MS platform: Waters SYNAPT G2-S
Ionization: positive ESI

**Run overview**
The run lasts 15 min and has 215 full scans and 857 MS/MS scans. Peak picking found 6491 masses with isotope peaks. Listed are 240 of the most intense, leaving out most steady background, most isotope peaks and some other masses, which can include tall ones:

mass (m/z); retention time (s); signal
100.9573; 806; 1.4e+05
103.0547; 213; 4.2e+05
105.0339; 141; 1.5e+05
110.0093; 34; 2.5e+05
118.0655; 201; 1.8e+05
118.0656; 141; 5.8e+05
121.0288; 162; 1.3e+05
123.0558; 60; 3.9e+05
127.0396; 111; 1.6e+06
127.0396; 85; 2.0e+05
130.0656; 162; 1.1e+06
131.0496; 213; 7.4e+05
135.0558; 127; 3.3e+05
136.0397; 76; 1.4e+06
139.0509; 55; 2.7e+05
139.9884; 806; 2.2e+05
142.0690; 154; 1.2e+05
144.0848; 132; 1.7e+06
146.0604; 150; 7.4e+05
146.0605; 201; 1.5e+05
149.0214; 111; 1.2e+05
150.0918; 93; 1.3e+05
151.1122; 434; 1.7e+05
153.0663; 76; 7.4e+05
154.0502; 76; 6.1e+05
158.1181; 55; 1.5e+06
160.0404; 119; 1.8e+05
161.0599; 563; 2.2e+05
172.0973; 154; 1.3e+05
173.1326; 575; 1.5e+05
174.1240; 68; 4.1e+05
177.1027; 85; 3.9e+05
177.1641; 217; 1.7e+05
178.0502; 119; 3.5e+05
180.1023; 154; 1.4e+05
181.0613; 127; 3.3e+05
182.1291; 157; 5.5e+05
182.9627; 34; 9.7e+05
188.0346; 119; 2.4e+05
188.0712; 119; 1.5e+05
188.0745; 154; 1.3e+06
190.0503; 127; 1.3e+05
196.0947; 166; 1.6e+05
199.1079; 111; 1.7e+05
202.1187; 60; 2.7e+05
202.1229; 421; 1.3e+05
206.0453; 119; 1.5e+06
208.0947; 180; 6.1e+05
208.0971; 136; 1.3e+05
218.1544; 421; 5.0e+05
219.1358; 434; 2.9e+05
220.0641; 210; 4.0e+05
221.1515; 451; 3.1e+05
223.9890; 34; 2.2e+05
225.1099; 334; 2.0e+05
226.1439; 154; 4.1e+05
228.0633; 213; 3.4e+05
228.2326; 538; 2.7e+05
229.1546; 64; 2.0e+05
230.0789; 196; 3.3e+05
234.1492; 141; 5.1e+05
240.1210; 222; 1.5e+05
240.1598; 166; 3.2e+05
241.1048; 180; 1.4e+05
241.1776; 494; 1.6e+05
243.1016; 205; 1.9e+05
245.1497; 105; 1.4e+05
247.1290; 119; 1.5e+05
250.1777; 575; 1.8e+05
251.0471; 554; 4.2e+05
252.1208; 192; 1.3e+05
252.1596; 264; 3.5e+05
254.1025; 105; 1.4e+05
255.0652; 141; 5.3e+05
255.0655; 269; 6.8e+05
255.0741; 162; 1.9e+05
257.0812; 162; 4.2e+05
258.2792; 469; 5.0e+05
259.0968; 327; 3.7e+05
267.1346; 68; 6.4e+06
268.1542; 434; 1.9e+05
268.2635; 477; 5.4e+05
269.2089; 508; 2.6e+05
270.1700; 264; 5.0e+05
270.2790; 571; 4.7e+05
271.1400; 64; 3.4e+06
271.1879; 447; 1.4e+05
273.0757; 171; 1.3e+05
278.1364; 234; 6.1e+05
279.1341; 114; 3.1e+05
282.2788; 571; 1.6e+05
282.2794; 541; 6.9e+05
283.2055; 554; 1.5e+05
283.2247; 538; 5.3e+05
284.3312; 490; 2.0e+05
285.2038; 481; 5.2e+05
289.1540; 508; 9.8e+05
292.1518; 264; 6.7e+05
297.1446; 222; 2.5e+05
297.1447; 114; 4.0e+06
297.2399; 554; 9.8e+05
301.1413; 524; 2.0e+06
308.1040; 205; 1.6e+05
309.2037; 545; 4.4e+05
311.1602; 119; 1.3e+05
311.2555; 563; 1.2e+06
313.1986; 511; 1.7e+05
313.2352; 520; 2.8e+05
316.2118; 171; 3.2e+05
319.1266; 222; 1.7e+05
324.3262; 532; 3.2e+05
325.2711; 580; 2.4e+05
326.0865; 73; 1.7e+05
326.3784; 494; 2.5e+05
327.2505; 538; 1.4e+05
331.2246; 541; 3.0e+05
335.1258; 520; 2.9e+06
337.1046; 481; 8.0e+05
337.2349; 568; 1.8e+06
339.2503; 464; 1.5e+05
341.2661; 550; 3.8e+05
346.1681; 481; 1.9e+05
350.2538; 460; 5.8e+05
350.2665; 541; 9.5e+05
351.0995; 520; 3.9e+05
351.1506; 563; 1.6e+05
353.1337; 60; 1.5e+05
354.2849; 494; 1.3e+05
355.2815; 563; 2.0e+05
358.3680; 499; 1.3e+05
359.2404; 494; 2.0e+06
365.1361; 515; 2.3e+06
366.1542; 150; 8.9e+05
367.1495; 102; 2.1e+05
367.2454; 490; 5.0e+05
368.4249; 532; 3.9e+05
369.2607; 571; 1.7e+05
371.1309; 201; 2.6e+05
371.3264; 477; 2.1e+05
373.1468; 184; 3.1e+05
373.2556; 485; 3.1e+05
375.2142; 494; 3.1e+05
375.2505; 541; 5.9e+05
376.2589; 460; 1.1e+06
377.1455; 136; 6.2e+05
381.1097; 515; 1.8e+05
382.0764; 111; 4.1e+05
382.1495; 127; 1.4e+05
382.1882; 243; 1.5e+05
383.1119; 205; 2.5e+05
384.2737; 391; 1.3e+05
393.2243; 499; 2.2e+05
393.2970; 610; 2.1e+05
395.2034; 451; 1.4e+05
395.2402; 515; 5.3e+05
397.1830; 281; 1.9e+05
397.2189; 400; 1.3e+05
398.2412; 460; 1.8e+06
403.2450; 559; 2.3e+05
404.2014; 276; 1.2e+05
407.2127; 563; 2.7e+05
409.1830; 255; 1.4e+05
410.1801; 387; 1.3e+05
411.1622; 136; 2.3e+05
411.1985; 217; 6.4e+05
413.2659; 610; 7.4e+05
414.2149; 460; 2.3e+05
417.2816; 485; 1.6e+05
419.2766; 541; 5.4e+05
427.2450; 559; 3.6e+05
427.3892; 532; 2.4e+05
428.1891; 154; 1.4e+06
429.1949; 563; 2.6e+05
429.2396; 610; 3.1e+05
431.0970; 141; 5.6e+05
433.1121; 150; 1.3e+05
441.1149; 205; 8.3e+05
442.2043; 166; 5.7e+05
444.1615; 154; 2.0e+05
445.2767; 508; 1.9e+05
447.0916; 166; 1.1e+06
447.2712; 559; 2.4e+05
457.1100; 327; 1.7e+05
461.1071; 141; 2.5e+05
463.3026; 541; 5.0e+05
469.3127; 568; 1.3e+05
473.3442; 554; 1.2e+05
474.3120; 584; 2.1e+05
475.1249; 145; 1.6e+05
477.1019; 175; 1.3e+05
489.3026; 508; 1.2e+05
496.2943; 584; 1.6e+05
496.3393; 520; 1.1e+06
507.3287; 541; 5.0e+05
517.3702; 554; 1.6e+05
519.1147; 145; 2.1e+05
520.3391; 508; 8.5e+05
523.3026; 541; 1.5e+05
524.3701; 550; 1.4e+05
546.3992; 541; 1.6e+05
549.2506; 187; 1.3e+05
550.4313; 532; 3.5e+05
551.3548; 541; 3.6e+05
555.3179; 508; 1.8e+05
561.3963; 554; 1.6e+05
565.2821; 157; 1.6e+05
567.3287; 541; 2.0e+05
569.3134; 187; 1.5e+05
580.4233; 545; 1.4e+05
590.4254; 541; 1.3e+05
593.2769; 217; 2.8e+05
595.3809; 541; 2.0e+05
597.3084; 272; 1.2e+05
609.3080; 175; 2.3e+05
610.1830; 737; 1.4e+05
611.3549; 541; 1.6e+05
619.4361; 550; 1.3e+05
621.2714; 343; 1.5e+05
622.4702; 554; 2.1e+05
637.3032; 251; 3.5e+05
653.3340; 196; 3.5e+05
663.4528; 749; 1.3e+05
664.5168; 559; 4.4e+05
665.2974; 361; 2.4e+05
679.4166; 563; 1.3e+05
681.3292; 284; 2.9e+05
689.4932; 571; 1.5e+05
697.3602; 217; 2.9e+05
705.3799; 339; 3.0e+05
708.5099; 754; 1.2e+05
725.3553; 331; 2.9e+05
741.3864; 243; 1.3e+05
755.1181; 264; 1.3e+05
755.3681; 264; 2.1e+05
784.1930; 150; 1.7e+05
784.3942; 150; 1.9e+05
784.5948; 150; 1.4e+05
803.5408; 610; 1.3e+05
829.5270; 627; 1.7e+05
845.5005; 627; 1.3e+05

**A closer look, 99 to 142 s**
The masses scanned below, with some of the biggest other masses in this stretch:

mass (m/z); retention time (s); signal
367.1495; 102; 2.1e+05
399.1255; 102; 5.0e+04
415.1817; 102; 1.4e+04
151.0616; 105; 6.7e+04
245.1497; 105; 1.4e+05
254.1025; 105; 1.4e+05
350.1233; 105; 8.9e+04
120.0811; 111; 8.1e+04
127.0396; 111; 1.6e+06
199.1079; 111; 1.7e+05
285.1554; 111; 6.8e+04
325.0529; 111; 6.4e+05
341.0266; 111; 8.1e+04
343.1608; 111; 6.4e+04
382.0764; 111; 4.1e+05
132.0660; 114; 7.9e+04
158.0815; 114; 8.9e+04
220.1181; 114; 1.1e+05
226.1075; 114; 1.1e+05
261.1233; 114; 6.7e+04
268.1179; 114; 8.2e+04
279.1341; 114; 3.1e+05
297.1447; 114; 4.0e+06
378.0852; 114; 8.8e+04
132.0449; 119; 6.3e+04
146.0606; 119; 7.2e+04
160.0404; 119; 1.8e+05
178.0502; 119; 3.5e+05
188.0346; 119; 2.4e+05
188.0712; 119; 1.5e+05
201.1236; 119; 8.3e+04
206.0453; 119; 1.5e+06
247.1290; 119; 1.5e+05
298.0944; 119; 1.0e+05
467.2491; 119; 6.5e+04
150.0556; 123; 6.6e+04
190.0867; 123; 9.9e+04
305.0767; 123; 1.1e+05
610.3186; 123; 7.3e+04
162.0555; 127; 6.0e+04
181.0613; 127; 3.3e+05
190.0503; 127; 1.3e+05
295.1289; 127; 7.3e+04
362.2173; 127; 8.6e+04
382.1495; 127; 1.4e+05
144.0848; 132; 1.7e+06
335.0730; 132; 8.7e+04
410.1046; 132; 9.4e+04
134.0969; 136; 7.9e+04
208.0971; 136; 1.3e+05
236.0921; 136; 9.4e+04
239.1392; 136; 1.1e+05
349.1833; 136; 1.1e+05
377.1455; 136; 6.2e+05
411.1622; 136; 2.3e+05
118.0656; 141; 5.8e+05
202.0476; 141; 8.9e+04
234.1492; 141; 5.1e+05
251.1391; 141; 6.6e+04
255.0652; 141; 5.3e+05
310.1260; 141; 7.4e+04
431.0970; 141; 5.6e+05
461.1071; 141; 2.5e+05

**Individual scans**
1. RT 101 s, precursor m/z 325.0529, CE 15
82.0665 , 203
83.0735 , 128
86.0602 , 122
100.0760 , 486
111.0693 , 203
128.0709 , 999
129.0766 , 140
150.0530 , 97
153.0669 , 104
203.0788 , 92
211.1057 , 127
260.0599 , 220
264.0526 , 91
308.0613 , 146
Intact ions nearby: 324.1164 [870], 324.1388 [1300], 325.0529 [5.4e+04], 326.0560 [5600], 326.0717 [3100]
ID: Fragments with one fitting formula: 86.0602 C4H8NO+, 82.0665 C5H8N+. Formula candidates: C10H17N2O6S2+, score 0.13.

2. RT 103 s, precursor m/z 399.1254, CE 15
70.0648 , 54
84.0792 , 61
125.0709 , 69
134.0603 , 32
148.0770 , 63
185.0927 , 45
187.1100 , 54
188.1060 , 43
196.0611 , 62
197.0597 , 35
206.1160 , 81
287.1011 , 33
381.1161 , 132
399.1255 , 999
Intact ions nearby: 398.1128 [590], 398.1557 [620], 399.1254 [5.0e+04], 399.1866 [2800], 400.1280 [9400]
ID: Precursor loses H2O to 381.1161. Fragments with one fitting formula: 70.0648 C4H8N+. Commonly read as 70.0648 (proline immonium), though other structures fit.

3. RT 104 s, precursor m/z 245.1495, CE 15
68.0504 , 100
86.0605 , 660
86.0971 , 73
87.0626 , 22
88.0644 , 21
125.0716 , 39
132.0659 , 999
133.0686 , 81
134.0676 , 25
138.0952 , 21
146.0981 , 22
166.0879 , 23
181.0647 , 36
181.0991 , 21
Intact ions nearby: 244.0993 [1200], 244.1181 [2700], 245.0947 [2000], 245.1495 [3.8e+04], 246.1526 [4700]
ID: [M+H]+ of C11H20N2O4; a weak lead is CC(C)CC(N)C(=O)N1CC(O)CC1C(=O)O or something close to it. Likely class: Carboxylic acids and derivatives.
Fragment ions: 132.0659 = C5H10NO3+ (C6H11NO lost); 86.0971 = C5H12N+ (C6H9NO4 lost); 86.0605 = C4H8NO+ (C7H13NO3 lost); 68.0504 = C4H6N+ (C7H15NO4 lost)

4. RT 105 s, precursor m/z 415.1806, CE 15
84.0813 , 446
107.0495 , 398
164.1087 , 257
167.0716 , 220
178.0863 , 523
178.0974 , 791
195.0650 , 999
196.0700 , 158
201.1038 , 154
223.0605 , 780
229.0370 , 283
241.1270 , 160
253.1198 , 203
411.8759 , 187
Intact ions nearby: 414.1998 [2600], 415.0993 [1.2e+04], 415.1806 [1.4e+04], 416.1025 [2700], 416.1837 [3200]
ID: Fragments with one fitting formula: 84.0813 C5H10N+. Commonly read as 84.0813 (lysine or pipecolate immonium), though other structures fit. Formula candidates: C21H27N4O3S+, score 0.30. The spectrum may be mixed.

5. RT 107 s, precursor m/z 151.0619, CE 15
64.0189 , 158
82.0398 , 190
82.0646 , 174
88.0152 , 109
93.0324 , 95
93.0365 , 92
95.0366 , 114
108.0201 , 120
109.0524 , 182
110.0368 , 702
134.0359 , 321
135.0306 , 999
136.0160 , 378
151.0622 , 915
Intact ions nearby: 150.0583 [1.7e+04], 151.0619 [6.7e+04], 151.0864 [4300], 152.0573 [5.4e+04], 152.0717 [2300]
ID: Tentative composition C6H7N4O+.
Fragment ions: 151.0622 = C6H7N4O+ precursor; 135.0306 = C5H3N4O+ (CH4 lost); 134.0359 = C6H4N3O+ (NH3 lost); 110.0368 = C4H4N3O+ (C2H3N lost); 109.0524 = C4H5N4+ (C2H2O lost); 108.0201 = C4H2N3O+ (C2H5N lost); 82.0398 = C3H4N3+ (C3H3NO lost); 64.0189 = C4H2N+ (C2H5N3O lost)

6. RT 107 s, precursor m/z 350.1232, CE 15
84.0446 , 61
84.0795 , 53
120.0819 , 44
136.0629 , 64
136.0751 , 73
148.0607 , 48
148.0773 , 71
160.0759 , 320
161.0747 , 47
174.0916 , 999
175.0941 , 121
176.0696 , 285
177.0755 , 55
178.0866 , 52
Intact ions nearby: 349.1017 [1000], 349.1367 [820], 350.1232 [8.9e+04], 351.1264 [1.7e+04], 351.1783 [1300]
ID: Tentative composition C17H20NO7+.
Fragment ions: 178.0866 = C10H12NO2+ (C7H8O5 lost); 174.0916 = C11H12NO+ (C6H8O6 lost); 160.0759 = C10H10NO+ (C7H10O6 lost); 148.0773 = C9H10NO+; 148.0607 = C5H10NO4+; 136.0751 = C8H10NO+; 120.0819 = C8H10N+; 84.0446 = C4H6NO+

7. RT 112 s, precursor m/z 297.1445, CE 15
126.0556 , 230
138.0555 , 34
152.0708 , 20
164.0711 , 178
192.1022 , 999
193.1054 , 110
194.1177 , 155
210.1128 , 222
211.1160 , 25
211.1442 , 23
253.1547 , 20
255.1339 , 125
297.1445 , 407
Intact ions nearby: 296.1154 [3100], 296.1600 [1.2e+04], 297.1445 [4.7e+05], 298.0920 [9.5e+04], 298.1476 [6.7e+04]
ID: Tentative composition C14H21N2O5+. Likely class: Carboxylic acids and derivatives.
Fragment ions: 297.1445 = C14H21N2O5+ precursor; 255.1339 = C12H19N2O4+ (C2H2O lost); 210.1128 = C11H16NO3+ (C3H5NO2 lost); 194.1177 = C11H16NO2+ (C3H5NO3 lost); 192.1022 = C11H14NO2+ (C3H7NO3 lost); 164.0711 = C9H10NO2+ (C5H11NO3 lost); 126.0556 = C6H8NO2+ (C8H13NO3 lost)
Possible structures for C14H20N2O5 [M+H]+ (probability): CC(=O)NC(CCCCn1cc(O)c(=O)cc1C)C(=O)O (in silico) (0.09); CC(=O)NC(CCCCn1ccc(=O)c(O)c1C)C(=O)O (in silico) (0.04); something else (0.87)

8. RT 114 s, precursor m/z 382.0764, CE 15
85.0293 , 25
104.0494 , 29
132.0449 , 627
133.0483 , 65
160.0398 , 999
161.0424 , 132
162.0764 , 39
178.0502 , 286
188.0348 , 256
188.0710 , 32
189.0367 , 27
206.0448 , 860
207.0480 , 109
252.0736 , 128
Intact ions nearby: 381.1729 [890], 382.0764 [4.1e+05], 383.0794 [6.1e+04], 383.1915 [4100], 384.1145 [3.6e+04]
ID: Ion C16H16NO10+, likely [M+H]+ of C16H15NO10; structure open.
Fragment ions: 206.0448 = C10H8NO4+ (C6H8O6 lost); 188.0348 = C10H6NO3+ (C6H10O7 lost); 178.0502 = C9H8NO3+; 160.0398 = C9H6NO2+; 132.0449 = C8H6NO+

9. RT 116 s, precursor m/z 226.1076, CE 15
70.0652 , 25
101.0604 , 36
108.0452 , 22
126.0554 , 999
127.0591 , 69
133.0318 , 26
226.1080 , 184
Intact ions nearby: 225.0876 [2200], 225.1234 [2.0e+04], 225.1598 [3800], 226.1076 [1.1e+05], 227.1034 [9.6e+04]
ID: Tentative composition C11H16NO4+.
Fragment ions: 226.1080 = C11H16NO4+ precursor; 126.0554 = C6H8NO2+ (C5H8O2 lost)

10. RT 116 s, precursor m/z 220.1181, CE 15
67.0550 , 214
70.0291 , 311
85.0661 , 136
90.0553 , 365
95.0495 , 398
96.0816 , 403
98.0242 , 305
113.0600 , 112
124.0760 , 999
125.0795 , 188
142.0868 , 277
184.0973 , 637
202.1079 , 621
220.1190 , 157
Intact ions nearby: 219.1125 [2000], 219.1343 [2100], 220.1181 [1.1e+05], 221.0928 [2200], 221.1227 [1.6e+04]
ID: C9H17NO5, [M+H]+: pantothenic acid or an isomer (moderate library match). CC(C)(CO)C(O)C(=O)NCCC(=O)O. Class: Organic oxygen compounds > Organooxygen compounds.
Fragment ions: 220.1190 = C9H18NO5+ precursor; 202.1079 = C9H16NO4+ (H2O lost); 184.0973 = C9H14NO3+ (2 H2O lost); 142.0868 = C7H12NO2+ (C2H6O3 lost); 124.0760 = C7H10NO+; 113.0600 = C6H9O2+ (C3H9NO3 lost); 98.0242 = C4H4NO2+; 96.0816 = C6H10N+ (C3H8O5 lost); 95.0495 = C6H7O+; 90.0553 = C3H8NO2+ (C6H10O3 lost); 85.0661 = C5H9O+ (C4H9NO4 lost); 70.0291 = C3H4NO+ (C6H14O4 lost); 67.0550 = C5H7+ (C4H11NO5 lost)

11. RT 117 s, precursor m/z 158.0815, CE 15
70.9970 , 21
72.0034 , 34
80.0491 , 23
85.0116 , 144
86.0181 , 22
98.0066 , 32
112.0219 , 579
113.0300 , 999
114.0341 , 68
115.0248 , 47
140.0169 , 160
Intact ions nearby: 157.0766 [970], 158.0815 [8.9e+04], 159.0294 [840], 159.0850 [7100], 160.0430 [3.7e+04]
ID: Tentative composition C7H12NO3+. This spectrum alone may not be enough to confirm it. Some main peaks are unassigned, so the spectrum may be mixed.

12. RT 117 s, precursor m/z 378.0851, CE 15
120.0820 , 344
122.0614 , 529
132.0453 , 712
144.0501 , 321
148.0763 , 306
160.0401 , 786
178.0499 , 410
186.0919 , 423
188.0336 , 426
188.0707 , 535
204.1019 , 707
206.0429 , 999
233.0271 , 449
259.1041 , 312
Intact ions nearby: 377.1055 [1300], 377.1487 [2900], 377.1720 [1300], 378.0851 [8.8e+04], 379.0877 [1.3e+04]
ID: Fragments with one fitting formula: 120.0820 C8H10N+. Commonly read as 120.0820 (phenylalanine immonium), though other structures fit.

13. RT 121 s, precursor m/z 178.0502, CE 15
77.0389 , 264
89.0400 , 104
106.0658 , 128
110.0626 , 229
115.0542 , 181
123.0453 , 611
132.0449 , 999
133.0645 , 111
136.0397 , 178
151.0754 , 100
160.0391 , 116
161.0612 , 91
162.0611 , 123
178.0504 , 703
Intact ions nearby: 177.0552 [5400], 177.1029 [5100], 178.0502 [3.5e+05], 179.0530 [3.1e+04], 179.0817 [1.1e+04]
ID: Tentative composition C9H8NO3+.
Fragment ions: 178.0504 = C9H8NO3+ precursor; 160.0391 = C9H6NO2+ (H2O lost); 136.0397 = C7H6NO2+ (C2H2O lost); 132.0449 = C8H6NO+ (CH2O2 lost); 123.0453 = C7H7O2+ (C2HNO lost); 106.0658 = C7H8N+ (C2O3 lost); 89.0400 = C7H5+ (C2H3NO3 lost); 77.0389 = C6H5+ (C3H3NO3 lost)

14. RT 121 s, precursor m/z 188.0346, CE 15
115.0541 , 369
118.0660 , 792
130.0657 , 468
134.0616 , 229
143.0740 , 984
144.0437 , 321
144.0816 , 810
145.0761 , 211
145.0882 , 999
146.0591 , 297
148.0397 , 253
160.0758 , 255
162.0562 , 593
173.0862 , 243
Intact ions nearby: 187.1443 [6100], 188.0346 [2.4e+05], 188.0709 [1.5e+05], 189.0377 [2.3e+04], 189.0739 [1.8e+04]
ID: The ion is C10H6NO3+. Another ion of the same compound would help confirm this. Some main peaks are unassigned, so the spectrum may be mixed.

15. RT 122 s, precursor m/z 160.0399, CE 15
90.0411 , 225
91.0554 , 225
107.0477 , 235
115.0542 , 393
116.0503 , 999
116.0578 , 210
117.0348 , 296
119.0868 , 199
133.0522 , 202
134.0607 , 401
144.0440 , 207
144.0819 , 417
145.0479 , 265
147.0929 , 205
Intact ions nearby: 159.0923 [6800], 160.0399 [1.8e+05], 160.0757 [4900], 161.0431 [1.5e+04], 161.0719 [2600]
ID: Elutes with scan 13, which has this ion among its fragments, so it may be a piece broken off in the ion source. Going by this scan only: Tentative composition C9H6NO2+. A better scan would help confirm this. Some main peaks are unassigned, so the spectrum may be mixed.

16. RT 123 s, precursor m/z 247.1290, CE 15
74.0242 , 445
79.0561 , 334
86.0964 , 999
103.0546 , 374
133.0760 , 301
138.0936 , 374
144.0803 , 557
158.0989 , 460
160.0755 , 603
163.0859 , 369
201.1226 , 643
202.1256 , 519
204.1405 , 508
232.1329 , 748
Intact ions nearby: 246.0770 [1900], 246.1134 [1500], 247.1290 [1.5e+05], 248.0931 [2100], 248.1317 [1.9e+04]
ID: Tentative composition C10H19N2O5+. This spectrum alone may not be enough to confirm it.
Fragment ions: 201.1226 = C9H17N2O3+ (CH2O2 lost); 163.0859 = C9H11N2O+; 133.0760 = C8H9N2+; 103.0546 = C8H7+; 86.0964 = C5H12N+ (C5H7NO5 lost); 79.0561 = C6H7+ (C4H12N2O5 lost); 74.0242 = C2H4NO2+ (C8H15NO3 lost)
Possible structures for C10H18N2O5 [M+H]+ (probability): gamma-glutamylvaline, CC(C)C(NC(=O)CCC(N)C(=O)O)C(=O)O (0.14); 2-amino-5-[[(1S)-1-carboxybutyl]amino]-5-oxopentanoic acid, CCCC(NC(=O)CCC(N)C(=O)O)C(=O)O (0.10); something else (0.76)

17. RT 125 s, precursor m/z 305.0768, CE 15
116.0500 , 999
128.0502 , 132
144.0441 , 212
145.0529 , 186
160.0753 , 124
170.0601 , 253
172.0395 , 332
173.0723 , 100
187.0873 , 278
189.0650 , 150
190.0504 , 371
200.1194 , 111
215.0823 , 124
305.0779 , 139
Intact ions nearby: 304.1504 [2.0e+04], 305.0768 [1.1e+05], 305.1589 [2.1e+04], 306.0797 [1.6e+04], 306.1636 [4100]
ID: Tentative composition C14H13N2O6+. This spectrum alone may not be enough to confirm it.
Fragment ions: 305.0779 = C14H13N2O6+ precursor; 215.0823 = C12H11N2O2+ (C2H2O4 lost); 190.0504 = C10H8NO3+ (C4H5NO3 lost); 189.0650 = C10H9N2O2+ (C4H4O4 lost); 187.0873 = C11H11N2O+ (C3H2O5 lost); 173.0723 = C10H9N2O+ (C4H4O5 lost); 172.0395 = C10H6NO2+ (C4H7NO4 lost); 170.0601 = C11H8NO+ (C3H5NO5 lost); 160.0753 = C10H10NO+ (C4H3NO5 lost); 144.0441 = C9H6NO+ (C5H7NO5 lost); 128.0502 = C9H6N+ (C5H7NO6 lost); 116.0500 = C8H6N+ (C6H7NO6 lost)

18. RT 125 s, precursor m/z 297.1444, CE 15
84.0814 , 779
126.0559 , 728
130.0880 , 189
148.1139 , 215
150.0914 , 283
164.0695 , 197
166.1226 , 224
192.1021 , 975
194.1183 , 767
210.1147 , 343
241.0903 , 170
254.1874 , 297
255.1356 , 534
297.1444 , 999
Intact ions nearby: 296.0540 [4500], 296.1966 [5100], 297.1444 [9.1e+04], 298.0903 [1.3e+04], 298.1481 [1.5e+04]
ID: Tentative composition C14H21N2O5+. Another ion of the same compound would help confirm this.
Fragment ions: 297.1444 = C14H21N2O5+ precursor; 255.1356 = C12H19N2O4+ (C2H2O lost); 210.1147 = C11H16NO3+ (C3H5NO2 lost); 194.1183 = C11H16NO2+ (C3H5NO3 lost); 192.1021 = C11H14NO2+ (C3H7NO3 lost); 166.1226 = C10H16NO+ (C4H5NO4 lost); 150.0914 = C9H12NO+ (C5H9NO4 lost); 148.1139 = C10H14N+ (C4H7NO5 lost); 130.0880 = C6H12NO2+ (C8H9NO3 lost); 126.0559 = C6H8NO2+ (C8H13NO3 lost); 84.0814 = C5H10N+

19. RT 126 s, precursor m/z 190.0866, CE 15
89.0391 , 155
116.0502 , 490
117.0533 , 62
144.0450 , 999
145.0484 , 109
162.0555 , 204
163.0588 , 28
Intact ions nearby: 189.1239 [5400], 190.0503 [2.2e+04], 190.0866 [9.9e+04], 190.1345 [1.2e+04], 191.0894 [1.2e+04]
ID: Ion C11H12NO2+, likely [M+H]+ of C11H11NO2; structure open.
Fragment ions: 162.0555 = C9H8NO2+ (C2H4 lost); 144.0450 = C9H6NO+ (C2H6O lost); 116.0502 = C8H6N+ (C3H6O2 lost); 89.0391 = C7H5+ (C4H7NO2 lost)

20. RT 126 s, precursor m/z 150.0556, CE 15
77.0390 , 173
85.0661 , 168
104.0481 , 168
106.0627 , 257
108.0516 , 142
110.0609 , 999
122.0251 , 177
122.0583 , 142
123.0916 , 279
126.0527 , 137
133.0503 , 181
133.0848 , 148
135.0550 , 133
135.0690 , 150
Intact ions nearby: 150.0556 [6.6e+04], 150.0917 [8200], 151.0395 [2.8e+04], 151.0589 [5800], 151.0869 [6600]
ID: Tentative composition C8H8NO2+.

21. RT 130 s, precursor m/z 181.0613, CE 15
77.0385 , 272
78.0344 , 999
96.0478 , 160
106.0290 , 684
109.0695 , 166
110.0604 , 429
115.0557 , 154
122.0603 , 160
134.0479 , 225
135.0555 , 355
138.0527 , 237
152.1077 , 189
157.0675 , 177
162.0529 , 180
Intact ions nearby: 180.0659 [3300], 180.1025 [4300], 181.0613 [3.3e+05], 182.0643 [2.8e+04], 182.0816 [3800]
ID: Tentative composition C8H9N2O3+.
Fragment ions: 135.0555 = C7H7N2O+ (CH2O2 lost); 122.0603 = C7H8NO+ (CHNO2 lost); 110.0604 = C6H8NO+ (C2HNO2 lost); 106.0290 = C6H4NO+ (C2H5NO2 lost); 78.0344 = C5H4N+ (C3H5NO3 lost); 77.0385 = C6H5+ (C2H4N2O3 lost)
Possible structures for C8H8N2O3 [M+H]+ (probability): Nicotinuric acid, O=C(O)CNC(=O)c1cccnc1 (0.11); something else (0.89)

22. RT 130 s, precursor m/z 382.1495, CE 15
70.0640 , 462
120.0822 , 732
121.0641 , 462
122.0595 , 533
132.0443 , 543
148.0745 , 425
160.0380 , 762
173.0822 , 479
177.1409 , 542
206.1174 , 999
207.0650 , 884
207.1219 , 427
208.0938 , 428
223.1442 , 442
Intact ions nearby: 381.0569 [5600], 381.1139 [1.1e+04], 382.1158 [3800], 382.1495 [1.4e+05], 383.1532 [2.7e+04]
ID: Precursor loses C6H8O6 to 206.1174. Fragments with one fitting formula: 120.0822 C8H10N+, 70.0640 C4H8N+. Commonly read as 120.0822 (phenylalanine immonium), 70.0640 (proline immonium), though other structures fit.

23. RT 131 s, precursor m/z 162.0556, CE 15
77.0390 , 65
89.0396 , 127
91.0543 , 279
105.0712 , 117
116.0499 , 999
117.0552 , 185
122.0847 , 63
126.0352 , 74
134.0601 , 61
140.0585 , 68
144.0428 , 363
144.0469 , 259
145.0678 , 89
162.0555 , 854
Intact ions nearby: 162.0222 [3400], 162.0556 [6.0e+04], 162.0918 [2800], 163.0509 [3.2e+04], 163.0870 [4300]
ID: Ion C9H8NO2+, likely [M+H]+ of C9H7NO2; structure open.
Fragment ions: 162.0555 = C9H8NO2+ precursor; 134.0601 = C8H8NO+ (CO lost); 116.0499 = C8H6N+ (CH2O2 lost); 91.0543 = C7H7+ (C2HNO2 lost); 89.0396 = C7H5+ (C2H3NO2 lost); 77.0390 = C6H5+ (C3H3NO2 lost)
Possible structures for C9H7NO2 [M+H]+ (probability): 1,5-isoquinolinediol, O=c1[nH]ccc2c(O)cccc12 (0.10); Quinoline-4,8-diol, Oc1ccnc2c(O)cccc12 (0.05); 2,8-Quinolinediol, O=c1ccc2cccc(O)c2[nH]1 (0.05); something else (0.80)

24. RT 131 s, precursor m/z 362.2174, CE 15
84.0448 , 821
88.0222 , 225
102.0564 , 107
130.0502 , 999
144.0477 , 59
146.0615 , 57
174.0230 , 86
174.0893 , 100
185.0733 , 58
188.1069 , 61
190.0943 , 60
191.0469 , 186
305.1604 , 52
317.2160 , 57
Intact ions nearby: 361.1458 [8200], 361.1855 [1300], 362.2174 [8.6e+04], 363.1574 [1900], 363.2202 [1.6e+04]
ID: Fragments with one fitting formula: 102.0564 C4H8NO2+, 84.0448 C4H6NO+. Commonly read as 84.0448 (glutamate or glutamine fragment), though other structures fit.

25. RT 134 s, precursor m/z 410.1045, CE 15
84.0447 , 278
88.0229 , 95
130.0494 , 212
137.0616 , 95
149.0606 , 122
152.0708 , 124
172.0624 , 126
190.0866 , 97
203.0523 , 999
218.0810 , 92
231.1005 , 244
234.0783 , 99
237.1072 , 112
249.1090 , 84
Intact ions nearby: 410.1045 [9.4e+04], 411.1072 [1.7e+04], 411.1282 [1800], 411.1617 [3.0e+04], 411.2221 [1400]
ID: Formula candidates: C13H20N3O12+, score 0.30; C14H24N3O7S2+, score 0.18; C17H20N3O7S+, score 0.12.

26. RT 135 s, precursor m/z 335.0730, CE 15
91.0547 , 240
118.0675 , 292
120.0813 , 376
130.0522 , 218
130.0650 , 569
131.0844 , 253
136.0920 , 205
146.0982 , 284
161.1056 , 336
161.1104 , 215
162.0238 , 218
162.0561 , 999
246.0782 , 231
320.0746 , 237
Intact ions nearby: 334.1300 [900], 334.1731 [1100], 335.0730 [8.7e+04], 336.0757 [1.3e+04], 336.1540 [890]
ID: Fragments with one fitting formula: 146.0982 C10H12N+, 120.0813 C8H10N+, 91.0547 C7H7+. Commonly read as 120.0813 (phenylalanine immonium), 91.0547 (benzyl or tropylium), though other structures fit. Formula candidates: C12H19N2O5S2+, score 0.10.

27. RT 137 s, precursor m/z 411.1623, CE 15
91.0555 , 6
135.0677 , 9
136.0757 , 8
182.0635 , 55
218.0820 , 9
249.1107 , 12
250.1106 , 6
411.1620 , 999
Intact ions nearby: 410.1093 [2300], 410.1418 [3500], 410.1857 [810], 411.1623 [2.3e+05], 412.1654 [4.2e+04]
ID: Tentative composition C18H28NaO9+. Another ion of the same compound would help confirm this.

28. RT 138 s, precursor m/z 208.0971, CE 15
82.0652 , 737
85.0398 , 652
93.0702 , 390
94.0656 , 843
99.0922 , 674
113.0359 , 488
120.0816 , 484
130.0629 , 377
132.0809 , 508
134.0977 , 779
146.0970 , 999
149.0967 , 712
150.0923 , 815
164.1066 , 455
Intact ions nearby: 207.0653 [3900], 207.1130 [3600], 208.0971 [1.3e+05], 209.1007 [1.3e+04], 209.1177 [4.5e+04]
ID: Likely Toloxatone, Cc1cccc(N2CC(CO)OC2=O)c1 (C11H13NO3, [M+H]+).
Fragment ions: 164.1066 = C10H14NO+ (CO2 lost); 150.0923 = C9H12NO+ (C2H2O2 lost); 149.0967 = C10H13O+ (CHNO2 lost); 146.0970 = C10H12N+ (CH2O3 lost); 134.0977 = C9H12N+ (C2H2O3 lost); 132.0809 = C9H10N+ (C2H4O3 lost); 120.0816 = C8H10N+ (C3H4O3 lost); 94.0656 = C6H8N+ (C5H6O3 lost); 93.0702 = C7H9+ (*c1cccc(C)c1); 82.0652 = C5H8N+ (C6H6O3 lost)
Possible structures for C11H13NO3 [M+H]+ (probability): Toloxatone, Cc1cccc(N2CC(CO)OC2=O)c1 (0.78); something else (0.22)

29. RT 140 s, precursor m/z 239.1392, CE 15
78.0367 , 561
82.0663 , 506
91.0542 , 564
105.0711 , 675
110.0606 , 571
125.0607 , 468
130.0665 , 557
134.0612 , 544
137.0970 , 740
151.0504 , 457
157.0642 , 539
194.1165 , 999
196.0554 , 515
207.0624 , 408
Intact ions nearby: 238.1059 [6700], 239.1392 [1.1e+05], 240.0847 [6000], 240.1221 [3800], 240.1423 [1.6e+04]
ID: Ion C12H19N2O3+, likely [M+H]+ of C12H18N2O3; structure open. Likely class: Carboxylic acids and derivatives. A better scan would help confirm this.
Fragment ions: 157.0642 = C11H9O+; 151.0504 = C7H7N2O2+ (C5H12O lost); 137.0970 = C9H13O+ (C3H6N2O2 lost); 134.0612 = C8H8NO+ (C4H11NO2 lost); 130.0665 = C9H8N+; 125.0607 = C7H9O2+ (C5H10N2O lost); 110.0606 = C6H8NO+ (C6H11NO2 lost); 105.0711 = C8H9+ (C4H10N2O3 lost); 91.0542 = C7H7+ (C5H12N2O3 lost); 82.0663 = C5H8N+ (C7H11NO3 lost)
Possible structures for C12H18N2O3 [M+H]+ (probability): CC(=O)NC(CCCCn1cccc1)C(=O)O (in silico) (0.19); something else (0.81)

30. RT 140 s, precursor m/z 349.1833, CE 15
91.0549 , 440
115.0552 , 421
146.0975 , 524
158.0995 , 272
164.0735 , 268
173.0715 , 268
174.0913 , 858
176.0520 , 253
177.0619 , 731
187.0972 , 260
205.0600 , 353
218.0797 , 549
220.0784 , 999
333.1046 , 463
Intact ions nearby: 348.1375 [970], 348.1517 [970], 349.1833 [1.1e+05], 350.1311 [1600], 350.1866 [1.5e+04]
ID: Tentative composition C14H30NaO8+. Another ion of the same compound would help confirm this. Some main peaks are unassigned, so the spectrum may be mixed.

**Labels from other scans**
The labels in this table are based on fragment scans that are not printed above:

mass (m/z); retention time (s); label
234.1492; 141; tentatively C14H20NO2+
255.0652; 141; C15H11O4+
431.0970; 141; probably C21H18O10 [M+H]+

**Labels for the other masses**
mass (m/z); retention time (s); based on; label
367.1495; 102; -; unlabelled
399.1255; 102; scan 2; unlabelled
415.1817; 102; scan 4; unlabelled
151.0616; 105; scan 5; tentatively C6H7N4O+
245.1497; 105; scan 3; tentatively CC(C)CC(N)C(=O)N1CC(O)CC1C(=O)O or an isomer, C11H20N2O4 [M+H]+
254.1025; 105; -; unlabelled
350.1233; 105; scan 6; tentatively C17H20NO7+
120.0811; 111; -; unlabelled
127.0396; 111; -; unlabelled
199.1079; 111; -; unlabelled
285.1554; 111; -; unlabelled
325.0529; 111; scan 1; unlabelled
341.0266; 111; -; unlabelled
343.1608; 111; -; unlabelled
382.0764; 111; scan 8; probably C16H15NO10 [M+H]+
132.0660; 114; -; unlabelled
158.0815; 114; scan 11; tentatively C7H12NO3+ (the spectrum may be mixed)
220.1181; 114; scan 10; tentatively pantothenic acid or an isomer, C9H17NO5 [M+H]+
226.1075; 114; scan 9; tentatively C11H16NO4+
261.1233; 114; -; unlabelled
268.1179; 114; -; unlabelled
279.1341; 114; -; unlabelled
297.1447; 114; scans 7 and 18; tentatively C14H21N2O5+
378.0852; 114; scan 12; unlabelled
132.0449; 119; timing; probably an in-source fragment of the molecule that gives 178.0502 (tentatively C9H8NO3+)
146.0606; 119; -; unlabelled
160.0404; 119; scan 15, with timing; C9H6NO2+, probably an in-source fragment of the molecule that gives 178.0502 (tentatively C9H8NO3+)
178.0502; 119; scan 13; tentatively C9H8NO3+
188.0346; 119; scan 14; probably C10H6NO3+ (the spectrum may be mixed)
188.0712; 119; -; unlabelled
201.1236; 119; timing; probably an in-source fragment of the molecule that gives 247.1290 (tentatively C10H19N2O5+)
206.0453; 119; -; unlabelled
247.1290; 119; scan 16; tentatively C10H19N2O5+
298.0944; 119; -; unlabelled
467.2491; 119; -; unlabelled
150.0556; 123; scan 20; tentatively C8H8NO2+
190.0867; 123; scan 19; probably C11H11NO2 [M+H]+
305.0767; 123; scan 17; tentatively C14H13N2O6+
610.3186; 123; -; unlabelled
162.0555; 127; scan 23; probably C9H7NO2 [M+H]+
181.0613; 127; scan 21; tentatively C8H9N2O3+
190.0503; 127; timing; probably an in-source fragment of the molecule that gives 305.0767 (tentatively C14H13N2O6+)
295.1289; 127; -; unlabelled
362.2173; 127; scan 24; unlabelled
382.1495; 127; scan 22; unlabelled
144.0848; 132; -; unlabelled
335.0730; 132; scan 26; unlabelled
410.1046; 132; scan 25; unlabelled
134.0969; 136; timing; probably an in-source fragment of the molecule that gives 208.0971 (likely Toloxatone)
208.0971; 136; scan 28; likely Toloxatone, C11H13NO3 [M+H]+
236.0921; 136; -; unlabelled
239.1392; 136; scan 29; probably C12H18N2O3 [M+H]+
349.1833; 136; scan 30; tentatively C14H30NaO8+ (the spectrum may be mixed)
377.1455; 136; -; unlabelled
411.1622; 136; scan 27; tentatively C18H28NaO9+
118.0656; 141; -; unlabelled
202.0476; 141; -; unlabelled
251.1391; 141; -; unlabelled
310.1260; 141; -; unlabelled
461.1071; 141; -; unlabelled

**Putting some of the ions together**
- At 136 s, 2 masses probably come from one molecule, likely Toloxatone (C11H13NO3): 208.0971 [M+H]+ and 134.0969 fragment.